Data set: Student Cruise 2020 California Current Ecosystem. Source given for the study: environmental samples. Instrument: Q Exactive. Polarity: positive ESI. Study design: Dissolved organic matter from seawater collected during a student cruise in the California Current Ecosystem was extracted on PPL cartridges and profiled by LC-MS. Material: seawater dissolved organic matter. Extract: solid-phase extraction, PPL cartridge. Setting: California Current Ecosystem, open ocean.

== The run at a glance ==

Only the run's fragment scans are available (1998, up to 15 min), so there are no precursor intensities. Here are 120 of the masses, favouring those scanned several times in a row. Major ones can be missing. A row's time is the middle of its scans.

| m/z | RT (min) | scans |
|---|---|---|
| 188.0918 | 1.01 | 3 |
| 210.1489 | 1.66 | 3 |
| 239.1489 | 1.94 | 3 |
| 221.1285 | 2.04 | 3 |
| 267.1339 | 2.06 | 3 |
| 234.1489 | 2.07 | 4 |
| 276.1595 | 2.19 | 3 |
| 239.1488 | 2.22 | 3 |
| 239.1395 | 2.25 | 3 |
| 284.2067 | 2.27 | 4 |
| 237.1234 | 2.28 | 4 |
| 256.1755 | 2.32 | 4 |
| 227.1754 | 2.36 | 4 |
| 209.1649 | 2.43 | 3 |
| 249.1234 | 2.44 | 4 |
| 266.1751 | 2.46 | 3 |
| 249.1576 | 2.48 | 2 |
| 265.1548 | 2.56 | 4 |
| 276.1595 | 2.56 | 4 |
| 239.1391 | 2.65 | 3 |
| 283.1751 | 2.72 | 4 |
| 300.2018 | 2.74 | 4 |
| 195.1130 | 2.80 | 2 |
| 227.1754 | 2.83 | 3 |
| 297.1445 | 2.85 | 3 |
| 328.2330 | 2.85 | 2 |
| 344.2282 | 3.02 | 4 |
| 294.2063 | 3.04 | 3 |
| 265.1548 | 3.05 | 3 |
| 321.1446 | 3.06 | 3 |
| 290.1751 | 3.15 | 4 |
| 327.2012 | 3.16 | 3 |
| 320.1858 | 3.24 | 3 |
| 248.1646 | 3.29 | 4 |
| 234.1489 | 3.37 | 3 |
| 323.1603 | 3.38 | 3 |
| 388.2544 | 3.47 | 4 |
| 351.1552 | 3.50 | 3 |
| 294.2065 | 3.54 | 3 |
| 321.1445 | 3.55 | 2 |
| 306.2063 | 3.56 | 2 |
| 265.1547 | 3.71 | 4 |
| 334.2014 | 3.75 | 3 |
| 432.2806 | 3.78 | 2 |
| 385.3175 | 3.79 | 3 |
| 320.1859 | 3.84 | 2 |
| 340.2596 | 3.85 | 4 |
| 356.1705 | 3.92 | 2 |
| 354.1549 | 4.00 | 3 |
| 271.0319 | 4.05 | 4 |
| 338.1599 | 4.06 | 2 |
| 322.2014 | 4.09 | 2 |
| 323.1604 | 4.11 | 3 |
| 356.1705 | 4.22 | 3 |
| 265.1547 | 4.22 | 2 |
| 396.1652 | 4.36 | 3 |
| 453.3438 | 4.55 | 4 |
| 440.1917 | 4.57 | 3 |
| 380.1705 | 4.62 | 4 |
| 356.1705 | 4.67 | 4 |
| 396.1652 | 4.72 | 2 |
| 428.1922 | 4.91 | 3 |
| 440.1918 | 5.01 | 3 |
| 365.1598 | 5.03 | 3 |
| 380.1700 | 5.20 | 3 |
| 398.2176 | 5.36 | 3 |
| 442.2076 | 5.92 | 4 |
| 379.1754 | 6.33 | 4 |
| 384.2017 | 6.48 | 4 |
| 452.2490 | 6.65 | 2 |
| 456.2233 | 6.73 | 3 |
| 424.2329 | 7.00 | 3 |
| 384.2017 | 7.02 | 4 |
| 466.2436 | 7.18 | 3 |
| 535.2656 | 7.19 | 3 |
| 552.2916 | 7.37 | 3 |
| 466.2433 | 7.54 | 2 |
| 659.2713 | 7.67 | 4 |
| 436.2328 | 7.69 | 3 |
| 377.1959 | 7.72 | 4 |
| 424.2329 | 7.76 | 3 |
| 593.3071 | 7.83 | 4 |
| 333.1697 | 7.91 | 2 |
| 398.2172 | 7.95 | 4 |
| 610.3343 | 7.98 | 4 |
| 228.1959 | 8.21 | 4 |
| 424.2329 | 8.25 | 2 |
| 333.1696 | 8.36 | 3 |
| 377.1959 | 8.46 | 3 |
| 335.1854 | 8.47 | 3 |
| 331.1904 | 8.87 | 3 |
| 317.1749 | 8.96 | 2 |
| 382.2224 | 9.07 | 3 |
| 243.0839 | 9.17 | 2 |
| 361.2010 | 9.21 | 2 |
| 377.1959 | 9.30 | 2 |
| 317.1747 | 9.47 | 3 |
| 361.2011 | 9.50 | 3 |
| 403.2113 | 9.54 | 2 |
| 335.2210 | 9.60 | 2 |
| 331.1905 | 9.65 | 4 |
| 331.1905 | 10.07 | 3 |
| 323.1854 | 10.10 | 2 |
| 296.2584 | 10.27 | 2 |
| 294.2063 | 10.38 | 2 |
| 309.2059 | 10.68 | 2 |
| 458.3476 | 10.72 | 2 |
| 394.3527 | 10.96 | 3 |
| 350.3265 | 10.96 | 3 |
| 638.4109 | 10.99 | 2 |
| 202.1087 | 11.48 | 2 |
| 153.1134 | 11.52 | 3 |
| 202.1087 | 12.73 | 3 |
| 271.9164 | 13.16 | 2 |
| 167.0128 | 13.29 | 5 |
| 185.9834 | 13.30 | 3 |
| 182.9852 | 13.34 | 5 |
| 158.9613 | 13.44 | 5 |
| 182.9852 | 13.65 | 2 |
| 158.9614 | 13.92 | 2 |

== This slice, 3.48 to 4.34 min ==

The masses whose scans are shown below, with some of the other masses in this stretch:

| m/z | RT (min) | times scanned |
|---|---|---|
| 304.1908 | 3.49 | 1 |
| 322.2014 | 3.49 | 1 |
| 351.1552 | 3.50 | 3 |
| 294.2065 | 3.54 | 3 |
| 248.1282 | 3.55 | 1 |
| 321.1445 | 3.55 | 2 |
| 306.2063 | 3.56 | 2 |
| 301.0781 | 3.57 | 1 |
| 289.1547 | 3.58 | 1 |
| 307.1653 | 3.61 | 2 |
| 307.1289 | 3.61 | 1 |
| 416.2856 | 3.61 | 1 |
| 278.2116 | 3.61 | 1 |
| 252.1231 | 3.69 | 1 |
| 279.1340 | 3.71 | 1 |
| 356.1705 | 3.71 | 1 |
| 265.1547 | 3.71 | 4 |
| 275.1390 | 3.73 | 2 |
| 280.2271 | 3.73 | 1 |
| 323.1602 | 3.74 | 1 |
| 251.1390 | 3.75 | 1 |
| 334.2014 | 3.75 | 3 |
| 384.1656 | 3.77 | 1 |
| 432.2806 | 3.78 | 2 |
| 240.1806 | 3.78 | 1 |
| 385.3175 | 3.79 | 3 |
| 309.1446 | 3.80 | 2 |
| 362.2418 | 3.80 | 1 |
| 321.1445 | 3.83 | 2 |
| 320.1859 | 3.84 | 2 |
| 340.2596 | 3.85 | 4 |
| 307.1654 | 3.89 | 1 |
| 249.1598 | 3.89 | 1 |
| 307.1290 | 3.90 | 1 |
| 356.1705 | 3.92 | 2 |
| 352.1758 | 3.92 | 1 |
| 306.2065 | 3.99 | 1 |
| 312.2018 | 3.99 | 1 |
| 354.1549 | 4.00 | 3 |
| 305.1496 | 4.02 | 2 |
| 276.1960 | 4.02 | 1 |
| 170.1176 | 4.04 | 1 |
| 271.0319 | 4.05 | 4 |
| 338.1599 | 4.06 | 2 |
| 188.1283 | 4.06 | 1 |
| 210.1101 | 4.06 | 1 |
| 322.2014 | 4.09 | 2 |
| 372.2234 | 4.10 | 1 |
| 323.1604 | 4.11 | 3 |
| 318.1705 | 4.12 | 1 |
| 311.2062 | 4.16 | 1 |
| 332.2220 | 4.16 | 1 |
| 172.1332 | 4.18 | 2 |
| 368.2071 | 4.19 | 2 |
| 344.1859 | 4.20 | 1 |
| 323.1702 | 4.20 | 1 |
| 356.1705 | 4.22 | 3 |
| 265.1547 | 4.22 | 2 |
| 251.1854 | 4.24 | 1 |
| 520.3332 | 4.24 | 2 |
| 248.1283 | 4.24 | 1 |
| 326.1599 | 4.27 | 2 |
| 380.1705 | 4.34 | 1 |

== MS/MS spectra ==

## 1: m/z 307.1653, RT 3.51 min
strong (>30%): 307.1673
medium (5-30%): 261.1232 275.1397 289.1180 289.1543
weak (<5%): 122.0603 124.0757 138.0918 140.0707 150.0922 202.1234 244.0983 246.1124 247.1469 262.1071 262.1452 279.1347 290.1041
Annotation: Best ion formula, uncertain: C16H23N2O4+. A better scan would help confirm this.
Peaks: 307.1673 C16H23N2O4+ (precursor); 279.1347 C14H19N2O4+ (loss of C2H4); 275.1397 C15H19N2O3+ (loss of CH4O); 262.1452 C15H20NO3+ (loss of CH3NO); 246.1124 C14H16NO3+ (loss of C2H7NO); 244.0983 C14H14NO3+; 202.1234 C13H16NO+; 150.0922 C9H12NO+; 140.0707 C7H10NO2+; 138.0918 C8H12NO+; 124.0757 C7H10NO+; 122.0603 C7H8NO+

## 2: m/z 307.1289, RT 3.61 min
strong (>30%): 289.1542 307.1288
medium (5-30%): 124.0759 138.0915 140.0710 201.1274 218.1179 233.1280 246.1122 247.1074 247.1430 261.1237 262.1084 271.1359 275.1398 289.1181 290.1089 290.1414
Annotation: Best ion formula, uncertain: C15H19N2O5+.
Peaks: 307.1288 C15H19N2O5+ (precursor); 289.1181 C15H17N2O4+ (loss of H2O); 262.1084 C14H16NO4+ (loss of CH3NO); 261.1237 C14H17N2O3+ (loss of CH2O2); 218.1179 C13H16NO2+ (loss of C2H3NO3); 201.1274 C14H17O+; 140.0710 C7H10NO2+; 138.0915 C8H12NO+; 124.0759 C7H10NO+

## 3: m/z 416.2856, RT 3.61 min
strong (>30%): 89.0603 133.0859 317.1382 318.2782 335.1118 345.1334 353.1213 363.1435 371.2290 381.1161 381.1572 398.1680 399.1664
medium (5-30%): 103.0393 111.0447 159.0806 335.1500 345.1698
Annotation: Best ion formula, uncertain: C18H42NO9+. A better scan would help confirm this. Some main peaks are unassigned, so the spectrum may be mixed.

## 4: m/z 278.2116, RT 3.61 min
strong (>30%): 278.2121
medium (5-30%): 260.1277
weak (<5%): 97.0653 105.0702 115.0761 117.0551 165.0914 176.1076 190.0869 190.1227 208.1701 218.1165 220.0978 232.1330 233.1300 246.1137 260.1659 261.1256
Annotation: Best ion formula, uncertain: C17H28NO2+.

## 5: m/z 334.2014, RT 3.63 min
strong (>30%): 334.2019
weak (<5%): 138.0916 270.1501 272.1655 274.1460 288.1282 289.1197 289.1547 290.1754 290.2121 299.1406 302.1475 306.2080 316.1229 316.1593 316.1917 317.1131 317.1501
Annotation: Best ion formula, uncertain: C19H28NO4+.

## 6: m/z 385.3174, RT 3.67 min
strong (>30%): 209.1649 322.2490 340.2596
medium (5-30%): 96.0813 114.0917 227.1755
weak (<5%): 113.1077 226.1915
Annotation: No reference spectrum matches. Tentative formulas, best first: C20H41N4O3+ 0.69. The first would be C20H40N4O3 as [M+H]+. If C20H41N4O3+: assigned product ions: 340.2596 C18H34N3O3+, 322.2490 C18H32N3O2+, 227.1755 C12H23N2O2+, 209.1649 C12H21N2O+, 114.0917 C6H12NO+, 113.1077 C6H13N2+, 96.0813 C6H10N+. Neutral losses: C2H7N to 340.2596.

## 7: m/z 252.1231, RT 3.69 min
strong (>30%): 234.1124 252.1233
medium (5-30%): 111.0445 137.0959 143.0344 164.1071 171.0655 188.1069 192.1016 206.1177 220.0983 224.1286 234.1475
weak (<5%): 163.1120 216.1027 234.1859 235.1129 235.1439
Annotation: Composition C13H18NO4+; not identified further.
Peaks: 252.1233 C13H18NO4+ (precursor); 234.1124 C13H16NO3+ (loss of H2O); 224.1286 C12H18NO3+ (loss of CO); 220.0983 C12H14NO3+ (loss of CH4O); 216.1027 C13H14NO2+ (loss of 2 H2O); 206.1177 C12H16NO2+ (loss of CH2O2); 192.1016 C11H14NO2+ (loss of C2H4O2); 188.1069 C12H14NO+ (loss of CH2O2 + H2O); 171.0655 C8H11O4+ (loss of C5H7N); 164.1071 C10H14NO+ (loss of C3H4O3); 163.1120 C11H15O+ (loss of C2H3NO3); 143.0344 C6H7O4+; 137.0959 C9H13O+; 111.0445 C6H7O2+

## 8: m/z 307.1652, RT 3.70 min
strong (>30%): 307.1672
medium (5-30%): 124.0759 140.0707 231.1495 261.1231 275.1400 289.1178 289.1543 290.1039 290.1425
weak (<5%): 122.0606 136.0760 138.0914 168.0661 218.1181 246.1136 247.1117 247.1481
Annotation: Best ion formula, uncertain: C16H23N2O4+. A better scan would help confirm this.
Peaks: 307.1672 C16H23N2O4+ (precursor); 275.1400 C15H19N2O3+ (loss of CH4O); 246.1136 C14H16NO3+ (loss of C2H7NO); 231.1495 C14H19N2O+ (loss of C2H4O3); 218.1181 C13H16NO2+ (loss of C3H7NO2); 168.0661 C8H10NO3+; 140.0707 C7H10NO2+; 138.0914 C8H12NO+; 136.0760 C8H10NO+; 124.0759 C7H10NO+; 122.0606 C7H8NO+

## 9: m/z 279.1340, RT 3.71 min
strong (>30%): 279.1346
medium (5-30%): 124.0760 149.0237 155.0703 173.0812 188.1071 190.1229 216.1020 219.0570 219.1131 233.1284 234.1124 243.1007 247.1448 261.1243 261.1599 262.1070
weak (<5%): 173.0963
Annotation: Best ion formula, uncertain: C14H19N2O4+.
Peaks: 279.1346 C14H19N2O4+ (precursor); 261.1243 C14H17N2O3+ (loss of H2O); 234.1124 C13H16NO3+ (loss of CH3NO); 233.1284 C13H17N2O2+ (loss of CH2O2); 219.1131 C12H15N2O2+ (loss of C2H4O2); 216.1020 C13H14NO2+ (loss of CH5NO2); 190.1229 C12H16NO+ (loss of C2H3NO3); 188.1071 C12H14NO+ (loss of C2H5NO3); 173.0963 C12H13O+; 173.0812 C8H13O4+; 155.0703 C8H11O3+; 149.0237 C8H5O3+; 124.0760 C7H10NO+

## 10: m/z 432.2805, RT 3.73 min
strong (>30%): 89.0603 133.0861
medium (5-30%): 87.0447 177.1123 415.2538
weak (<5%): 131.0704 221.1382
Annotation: [M+NH4]+ of C18H38O10, probably Nonaethylene glycol, OCCOCCOCCOCCOCCOCCOCCOCCOCCO.
Peaks: 415.2538 C18H39O10+ (loss of NH3); 177.1123 C8H17O4+ (piece *CCOCCOCCOCCO); 133.0861 C6H13O3+ (piece *CCOCCOCCO); 89.0603 C4H9O2+ (piece *CCOCCO); 87.0447 C4H7O2+
Structure candidates for C18H38O10 [M+NH4]+, most likely first: Nonaethylene glycol, OCCOCCOCCOCCOCCOCCOCCOCCOCCO 0.88; not listed 0.12

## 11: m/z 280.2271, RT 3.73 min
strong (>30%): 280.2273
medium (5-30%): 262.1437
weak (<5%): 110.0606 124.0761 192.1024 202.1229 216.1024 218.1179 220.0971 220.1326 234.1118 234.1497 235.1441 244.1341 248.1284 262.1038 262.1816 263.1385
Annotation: Best ion formula, uncertain: C17H30NO2+. The call may need more than this one scan.

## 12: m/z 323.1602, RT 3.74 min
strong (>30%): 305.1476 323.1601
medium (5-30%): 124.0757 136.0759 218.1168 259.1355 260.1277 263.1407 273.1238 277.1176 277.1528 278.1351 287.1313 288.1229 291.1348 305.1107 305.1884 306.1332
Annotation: Composition C16H23N2O5+; not identified further.
Peaks: 323.1601 C16H23N2O5+ (precursor); 291.1348 C15H19N2O4+ (loss of CH4O); 288.1229 C16H18NO4+ (loss of H2O + NH3); 273.1238 C15H17N2O3+; 263.1407 C14H19N2O3+ (loss of C2H4O2); 136.0759 C8H10NO+; 124.0757 C7H10NO+

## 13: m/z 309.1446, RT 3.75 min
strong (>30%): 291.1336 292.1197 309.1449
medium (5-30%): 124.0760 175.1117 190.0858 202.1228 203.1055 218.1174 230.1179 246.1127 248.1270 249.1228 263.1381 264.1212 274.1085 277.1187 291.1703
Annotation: Composition C15H21N2O5+; not identified further.
Peaks: 309.1449 C15H21N2O5+ (precursor); 292.1197 C15H18NO5+ (loss of NH3); 277.1187 C14H17N2O4+ (loss of CH4O); 274.1085 C15H16NO4+ (loss of H2O + NH3); 246.1127 C14H16NO3+ (loss of CH5NO2); 230.1179 C14H16NO2+ (loss of CH5NO3); 218.1174 C13H16NO2+ (loss of C2H5NO3); 202.1228 C13H16NO+; 175.1117 C12H15O+; 124.0760 C7H10NO+

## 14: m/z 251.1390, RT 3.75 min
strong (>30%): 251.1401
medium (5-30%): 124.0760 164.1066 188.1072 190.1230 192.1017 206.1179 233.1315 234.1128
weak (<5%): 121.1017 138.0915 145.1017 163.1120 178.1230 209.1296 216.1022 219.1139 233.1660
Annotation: Ion C13H19N2O3+, likely [M+H]+ of C13H18N2O3; structure open.
Peaks: 251.1401 C13H19N2O3+ (precursor); 234.1128 C13H16NO3+ (loss of NH3); 219.1139 C12H15N2O2+ (loss of CH4O); 216.1022 C13H14NO2+ (loss of H2O + NH3); 209.1296 C11H17N2O2+ (loss of C2H2O); 206.1179 C12H16NO2+ (loss of CH3NO); 192.1017 C11H14NO2+ (loss of C2H5NO); 190.1230 C12H16NO+ (loss of CH3NO2); 188.1072 C12H14NO+ (loss of CH5NO2); 178.1230 C11H16NO+ (loss of C2H3NO2); 164.1066 C10H14NO+ (loss of C3H5NO2); 163.1120 C11H15O+ (loss of C2H4N2O2); 145.1017 C11H13+; 138.0915 C8H12NO+; 124.0760 C7H10NO+; 121.1017 C9H13+

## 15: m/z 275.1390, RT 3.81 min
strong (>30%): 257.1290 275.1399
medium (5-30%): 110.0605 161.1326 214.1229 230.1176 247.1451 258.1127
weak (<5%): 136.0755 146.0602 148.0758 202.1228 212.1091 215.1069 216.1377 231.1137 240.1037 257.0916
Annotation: Composition C15H19N2O3+; not identified further.
Peaks: 275.1399 C15H19N2O3+ (precursor); 258.1127 C15H16NO3+ (loss of NH3); 257.1290 C15H17N2O2+ (loss of H2O); 247.1451 C14H19N2O2+ (loss of CO); 231.1137 C13H15N2O2+ (loss of C2H4O); 230.1176 C14H16NO2+ (loss of CH3NO); 215.1069 C14H15O2+ (loss of CH4N2O); 214.1229 C14H16NO+ (loss of CH3NO2); 202.1228 C13H16NO+ (loss of C2H3NO2); 161.1326 C12H17+; 148.0758 C9H10NO+; 146.0602 C9H8NO+; 136.0755 C8H10NO+; 110.0605 C6H8NO+

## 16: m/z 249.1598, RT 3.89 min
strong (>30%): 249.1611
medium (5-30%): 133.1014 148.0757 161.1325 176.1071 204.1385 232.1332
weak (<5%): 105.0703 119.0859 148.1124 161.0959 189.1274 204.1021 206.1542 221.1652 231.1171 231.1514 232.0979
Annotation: Composition C14H21N2O2+; not identified further.
Peaks: 249.1611 C14H21N2O2+ (precursor); 232.1332 C14H18NO2+ (loss of NH3); 221.1652 C13H21N2O+ (loss of CO); 206.1542 C13H20NO+ (loss of HNCO); 204.1385 C13H18NO+ (loss of CH3NO); 204.1021 C12H14NO2+ (loss of C2H7N); 189.1274 C13H17O+ (loss of CH4N2O); 176.1071 C11H14NO+ (loss of C3H7NO); 161.1325 C12H17+ (loss of C2H4N2O2); 161.0959 C11H13O+ (loss of C3H8N2O); 148.1124 C10H14N+; 148.0757 C9H10NO+; 133.1014 C10H13+; 119.0859 C9H11+; 105.0703 C8H9+

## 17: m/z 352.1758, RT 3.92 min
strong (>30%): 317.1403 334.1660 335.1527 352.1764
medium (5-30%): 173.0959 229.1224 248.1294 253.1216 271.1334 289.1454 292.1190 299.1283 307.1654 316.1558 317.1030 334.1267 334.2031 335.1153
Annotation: Composition C18H26NO6+; not identified further.
Peaks: 352.1764 C18H26NO6+ (precursor); 334.1660 C18H24NO5+ (loss of H2O); 317.1403 C18H21O5+ (loss of H2O + NH3); 316.1558 C18H22NO4+ (loss of 2 H2O); 299.1283 C18H19O4+ (loss of 2 H2O + NH3); 292.1190 C15H18NO5+ (loss of C3H8O); 289.1454 C17H21O4+ (loss of CH5NO2); 271.1334 C17H19O3+; 248.1294 C14H18NO3+; 229.1224 C15H17O2+; 173.0959 C12H13O+

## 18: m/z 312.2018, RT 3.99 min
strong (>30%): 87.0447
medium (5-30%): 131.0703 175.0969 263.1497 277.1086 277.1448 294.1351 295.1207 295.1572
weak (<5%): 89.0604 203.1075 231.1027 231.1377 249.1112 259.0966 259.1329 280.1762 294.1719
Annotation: Ion C13H30NO7+, likely [M+NH4]+ of C13H26O7; structure open.
Peaks: 280.1762 C12H26NO6+ (loss of CH4O); 263.1497 C12H23O6+; 131.0703 C6H11O3+; 87.0447 C4H7O2+

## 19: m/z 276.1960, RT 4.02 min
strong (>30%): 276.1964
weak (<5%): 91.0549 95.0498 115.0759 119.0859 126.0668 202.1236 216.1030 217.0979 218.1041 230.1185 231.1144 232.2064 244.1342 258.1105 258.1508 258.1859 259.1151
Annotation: Best ion formula, uncertain: C17H26NO2+.

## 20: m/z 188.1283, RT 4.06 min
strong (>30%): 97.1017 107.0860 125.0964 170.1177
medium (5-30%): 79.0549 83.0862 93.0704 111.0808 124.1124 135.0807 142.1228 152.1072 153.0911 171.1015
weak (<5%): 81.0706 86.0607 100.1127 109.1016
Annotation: Tentatively 9-amino-9-oxononanoic acid, NC(=O)CCCCCCCC(=O)O (C9H17NO3, [M+H]+). Likely class: Fatty Acyls.
Peaks: 171.1015 C9H15O3+ (loss of NH3); 170.1177 C9H16NO2+ (loss of H2O); 153.0911 C9H13O2+ (loss of H2O + NH3); 152.1072 C9H14NO+ (loss of 2 H2O); 142.1228 C8H16NO+ (loss of CH2O2); 135.0807 C9H11O+ (loss of 2 H2O + NH3); 125.0964 C8H13O+ (loss of CH5NO2); 124.1124 C8H14N+ (loss of CH2O2 + H2O); 111.0808 C7H11O+ (loss of C2H7NO2); 107.0860 C8H11+; 97.1017 C7H13+ (loss of C2H5NO3); 93.0704 C7H9+; 83.0862 C6H11+; 81.0706 C6H9+; 79.0549 C6H7+
Structure candidates for C9H17NO3 [M+H]+, most likely first: 9-amino-9-oxononanoic acid, NC(=O)CCCCCCCC(=O)O 0.53; 8-amino-7-oxononanoic acid, CC(N)C(=O)CCCCCC(=O)O 0.07; 8-amino-2-methyl-8-oxooctanoic acid, CC(CCCCCC(N)=O)C(=O)O 0.05; not listed 0.35

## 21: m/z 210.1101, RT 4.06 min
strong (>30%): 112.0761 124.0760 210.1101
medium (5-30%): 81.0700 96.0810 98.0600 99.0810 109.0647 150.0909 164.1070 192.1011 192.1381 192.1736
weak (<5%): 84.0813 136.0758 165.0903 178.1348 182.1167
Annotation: Comes out with scan 20, and together they fit one molecule, C9H17NO3, as [M+H]+ there and [M+Na]+ here. That would make the ion C9H17NNaO3+.
Peaks: 210.1101 C9H17NNaO3+ (precursor); 150.0909 C9H12NO+; 136.0758 C8H10NO+; 124.0760 C7H10NO+; 112.0761 C6H10NO+ (loss of C3H7NaO2); 109.0647 C7H9O+; 99.0810 C6H11O+; 98.0600 C5H8NO+; 96.0810 C6H10N+; 84.0813 C5H10N+; 81.0700 C6H9+

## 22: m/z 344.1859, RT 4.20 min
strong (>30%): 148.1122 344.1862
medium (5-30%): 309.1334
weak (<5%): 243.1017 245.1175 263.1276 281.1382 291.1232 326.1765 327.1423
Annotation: Best ion formula, uncertain: C20H26NO4+.
Peaks: 344.1862 C20H26NO4+ (precursor); 148.1122 C10H14N+

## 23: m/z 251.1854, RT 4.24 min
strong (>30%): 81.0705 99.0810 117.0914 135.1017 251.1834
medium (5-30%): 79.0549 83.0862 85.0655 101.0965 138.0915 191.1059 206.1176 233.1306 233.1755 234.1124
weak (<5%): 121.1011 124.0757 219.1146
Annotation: Formula C12H26O5, ion [M+H]+. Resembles 2,2'-(Oxydimethanediyl)bis(2-ethylpropane-1,3-diol) (CCC(CO)(CO)COCC(CC)(CO)CO) but not peak for peak; possibly an isomer.
Peaks: 251.1834 C12H27O5+ (precursor); 233.1755 C12H25O4+ (loss of H2O); 135.1017 C6H15O3+; 117.0914 C6H13O2+; 101.0965 C6H13O+; 99.0810 C6H11O+; 85.0655 C5H9O+; 83.0862 C6H11+; 81.0705 C6H9+; 79.0549 C6H7+

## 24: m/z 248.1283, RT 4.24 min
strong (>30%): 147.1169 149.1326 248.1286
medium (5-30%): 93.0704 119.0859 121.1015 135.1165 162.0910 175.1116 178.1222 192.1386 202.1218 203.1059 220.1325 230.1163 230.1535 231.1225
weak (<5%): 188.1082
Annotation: Composition C14H18NO3+; not identified further.
Peaks: 248.1286 C14H18NO3+ (precursor); 192.1386 C12H18NO+ (loss of C2O2); 188.1082 C12H14NO+ (loss of C2H4O2); 175.1116 C12H15O+ (loss of C2H3NO2); 162.0910 C10H12NO+ (loss of C4H6O2); 149.1326 C11H17+ (loss of C3HNO3); 147.1169 C11H15+; 135.1165 C10H15+; 121.1015 C9H13+; 119.0859 C9H11+; 93.0704 C7H9+

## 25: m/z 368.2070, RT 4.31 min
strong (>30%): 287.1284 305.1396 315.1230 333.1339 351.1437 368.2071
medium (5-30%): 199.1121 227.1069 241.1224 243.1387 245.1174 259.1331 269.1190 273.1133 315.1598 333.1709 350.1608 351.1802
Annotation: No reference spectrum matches. No confident formula. Neutral losses: H2O + NH3 to 333.1709.

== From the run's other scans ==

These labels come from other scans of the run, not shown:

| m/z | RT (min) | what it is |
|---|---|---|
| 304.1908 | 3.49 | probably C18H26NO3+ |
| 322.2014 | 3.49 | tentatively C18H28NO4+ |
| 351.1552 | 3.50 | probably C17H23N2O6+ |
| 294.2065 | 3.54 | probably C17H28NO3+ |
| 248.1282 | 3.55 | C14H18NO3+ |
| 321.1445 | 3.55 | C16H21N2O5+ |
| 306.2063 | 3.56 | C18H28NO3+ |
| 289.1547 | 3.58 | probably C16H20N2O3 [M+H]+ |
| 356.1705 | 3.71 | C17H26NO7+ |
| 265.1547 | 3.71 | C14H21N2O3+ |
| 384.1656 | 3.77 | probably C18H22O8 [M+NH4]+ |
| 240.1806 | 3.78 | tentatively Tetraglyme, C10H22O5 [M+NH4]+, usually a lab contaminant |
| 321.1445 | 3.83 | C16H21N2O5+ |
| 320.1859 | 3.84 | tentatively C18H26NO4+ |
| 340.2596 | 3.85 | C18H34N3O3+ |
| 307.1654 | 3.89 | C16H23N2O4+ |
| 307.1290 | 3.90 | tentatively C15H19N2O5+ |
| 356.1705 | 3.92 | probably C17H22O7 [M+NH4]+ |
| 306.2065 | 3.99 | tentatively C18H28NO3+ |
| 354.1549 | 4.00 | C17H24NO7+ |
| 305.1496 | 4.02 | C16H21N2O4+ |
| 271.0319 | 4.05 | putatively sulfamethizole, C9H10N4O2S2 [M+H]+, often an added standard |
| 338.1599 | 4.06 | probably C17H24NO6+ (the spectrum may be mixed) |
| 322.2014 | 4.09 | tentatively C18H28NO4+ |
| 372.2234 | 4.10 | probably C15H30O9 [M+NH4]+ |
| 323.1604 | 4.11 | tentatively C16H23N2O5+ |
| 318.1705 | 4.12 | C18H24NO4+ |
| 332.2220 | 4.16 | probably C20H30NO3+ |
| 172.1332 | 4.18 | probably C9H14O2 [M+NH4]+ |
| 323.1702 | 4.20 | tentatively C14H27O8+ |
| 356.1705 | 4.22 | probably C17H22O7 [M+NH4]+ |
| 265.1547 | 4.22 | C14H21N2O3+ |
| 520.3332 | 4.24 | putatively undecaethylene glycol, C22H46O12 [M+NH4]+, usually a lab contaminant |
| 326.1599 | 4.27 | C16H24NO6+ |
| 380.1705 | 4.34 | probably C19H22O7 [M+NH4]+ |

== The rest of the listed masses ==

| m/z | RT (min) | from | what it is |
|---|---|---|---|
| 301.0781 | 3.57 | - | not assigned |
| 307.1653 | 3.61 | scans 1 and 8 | tentatively C16H23N2O4+ |
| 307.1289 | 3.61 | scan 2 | tentatively C15H19N2O5+ |
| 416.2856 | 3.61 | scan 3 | tentatively C18H42NO9+ (the spectrum may be mixed) |
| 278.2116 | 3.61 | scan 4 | tentatively C17H28NO2+ |
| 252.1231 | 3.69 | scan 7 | C13H18NO4+ |
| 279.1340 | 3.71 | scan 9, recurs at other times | tentatively C14H19N2O4+ (perhaps background, or a peak's tail) |
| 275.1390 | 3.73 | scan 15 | C15H19N2O3+ |
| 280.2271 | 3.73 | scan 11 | tentatively C17H30NO2+ |
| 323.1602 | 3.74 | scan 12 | C16H23N2O5+ |
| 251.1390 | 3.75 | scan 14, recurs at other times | probably C13H18N2O3 [M+H]+ (perhaps background, or a peak's tail) |
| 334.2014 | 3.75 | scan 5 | tentatively C19H28NO4+ |
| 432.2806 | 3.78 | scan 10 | likely Nonaethylene glycol, C18H38O10 [M+NH4]+, usually a lab contaminant |
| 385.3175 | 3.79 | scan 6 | not assigned |
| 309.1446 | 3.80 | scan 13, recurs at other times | C15H21N2O5+ (perhaps background, or a peak's tail) |
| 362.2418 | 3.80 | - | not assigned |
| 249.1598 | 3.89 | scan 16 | C14H21N2O2+ |
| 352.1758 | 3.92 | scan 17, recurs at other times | C18H26NO6+ (perhaps background, or a peak's tail) |
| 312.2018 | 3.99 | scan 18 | probably C13H26O7 [M+NH4]+ |
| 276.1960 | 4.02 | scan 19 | tentatively C17H26NO2+ |
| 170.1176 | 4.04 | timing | probably [M+H-H2O]+ of the molecule that gives 188.1283 (tentatively 9-amino-9-oxononanoic acid) |
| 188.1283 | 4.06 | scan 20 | tentatively 9-amino-9-oxononanoic acid, C9H17NO3 [M+H]+ |
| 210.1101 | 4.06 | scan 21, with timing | probably [M+Na]+ of the molecule that gives 188.1283 (tentatively 9-amino-9-oxononanoic acid) |
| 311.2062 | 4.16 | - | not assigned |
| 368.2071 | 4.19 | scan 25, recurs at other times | not assigned (perhaps background, or a peak's tail) |
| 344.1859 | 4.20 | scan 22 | tentatively C20H26NO4+ |
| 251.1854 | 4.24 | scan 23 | tentatively 2,2'-(Oxydimethanediyl)bis(2-ethylpropane-1,3-diol) or an isomer, C12H26O5 [M+H]+, usually a lab contaminant |
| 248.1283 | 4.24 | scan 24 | C14H18NO3+ |

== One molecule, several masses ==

- At 4.06 min, 3 masses probably come from one molecule, tentatively 9-amino-9-oxononanoic acid (C9H17NO3): 188.1283 [M+H]+, 210.1101 [M+Na]+ and 170.1176 [M+H-H2O]+.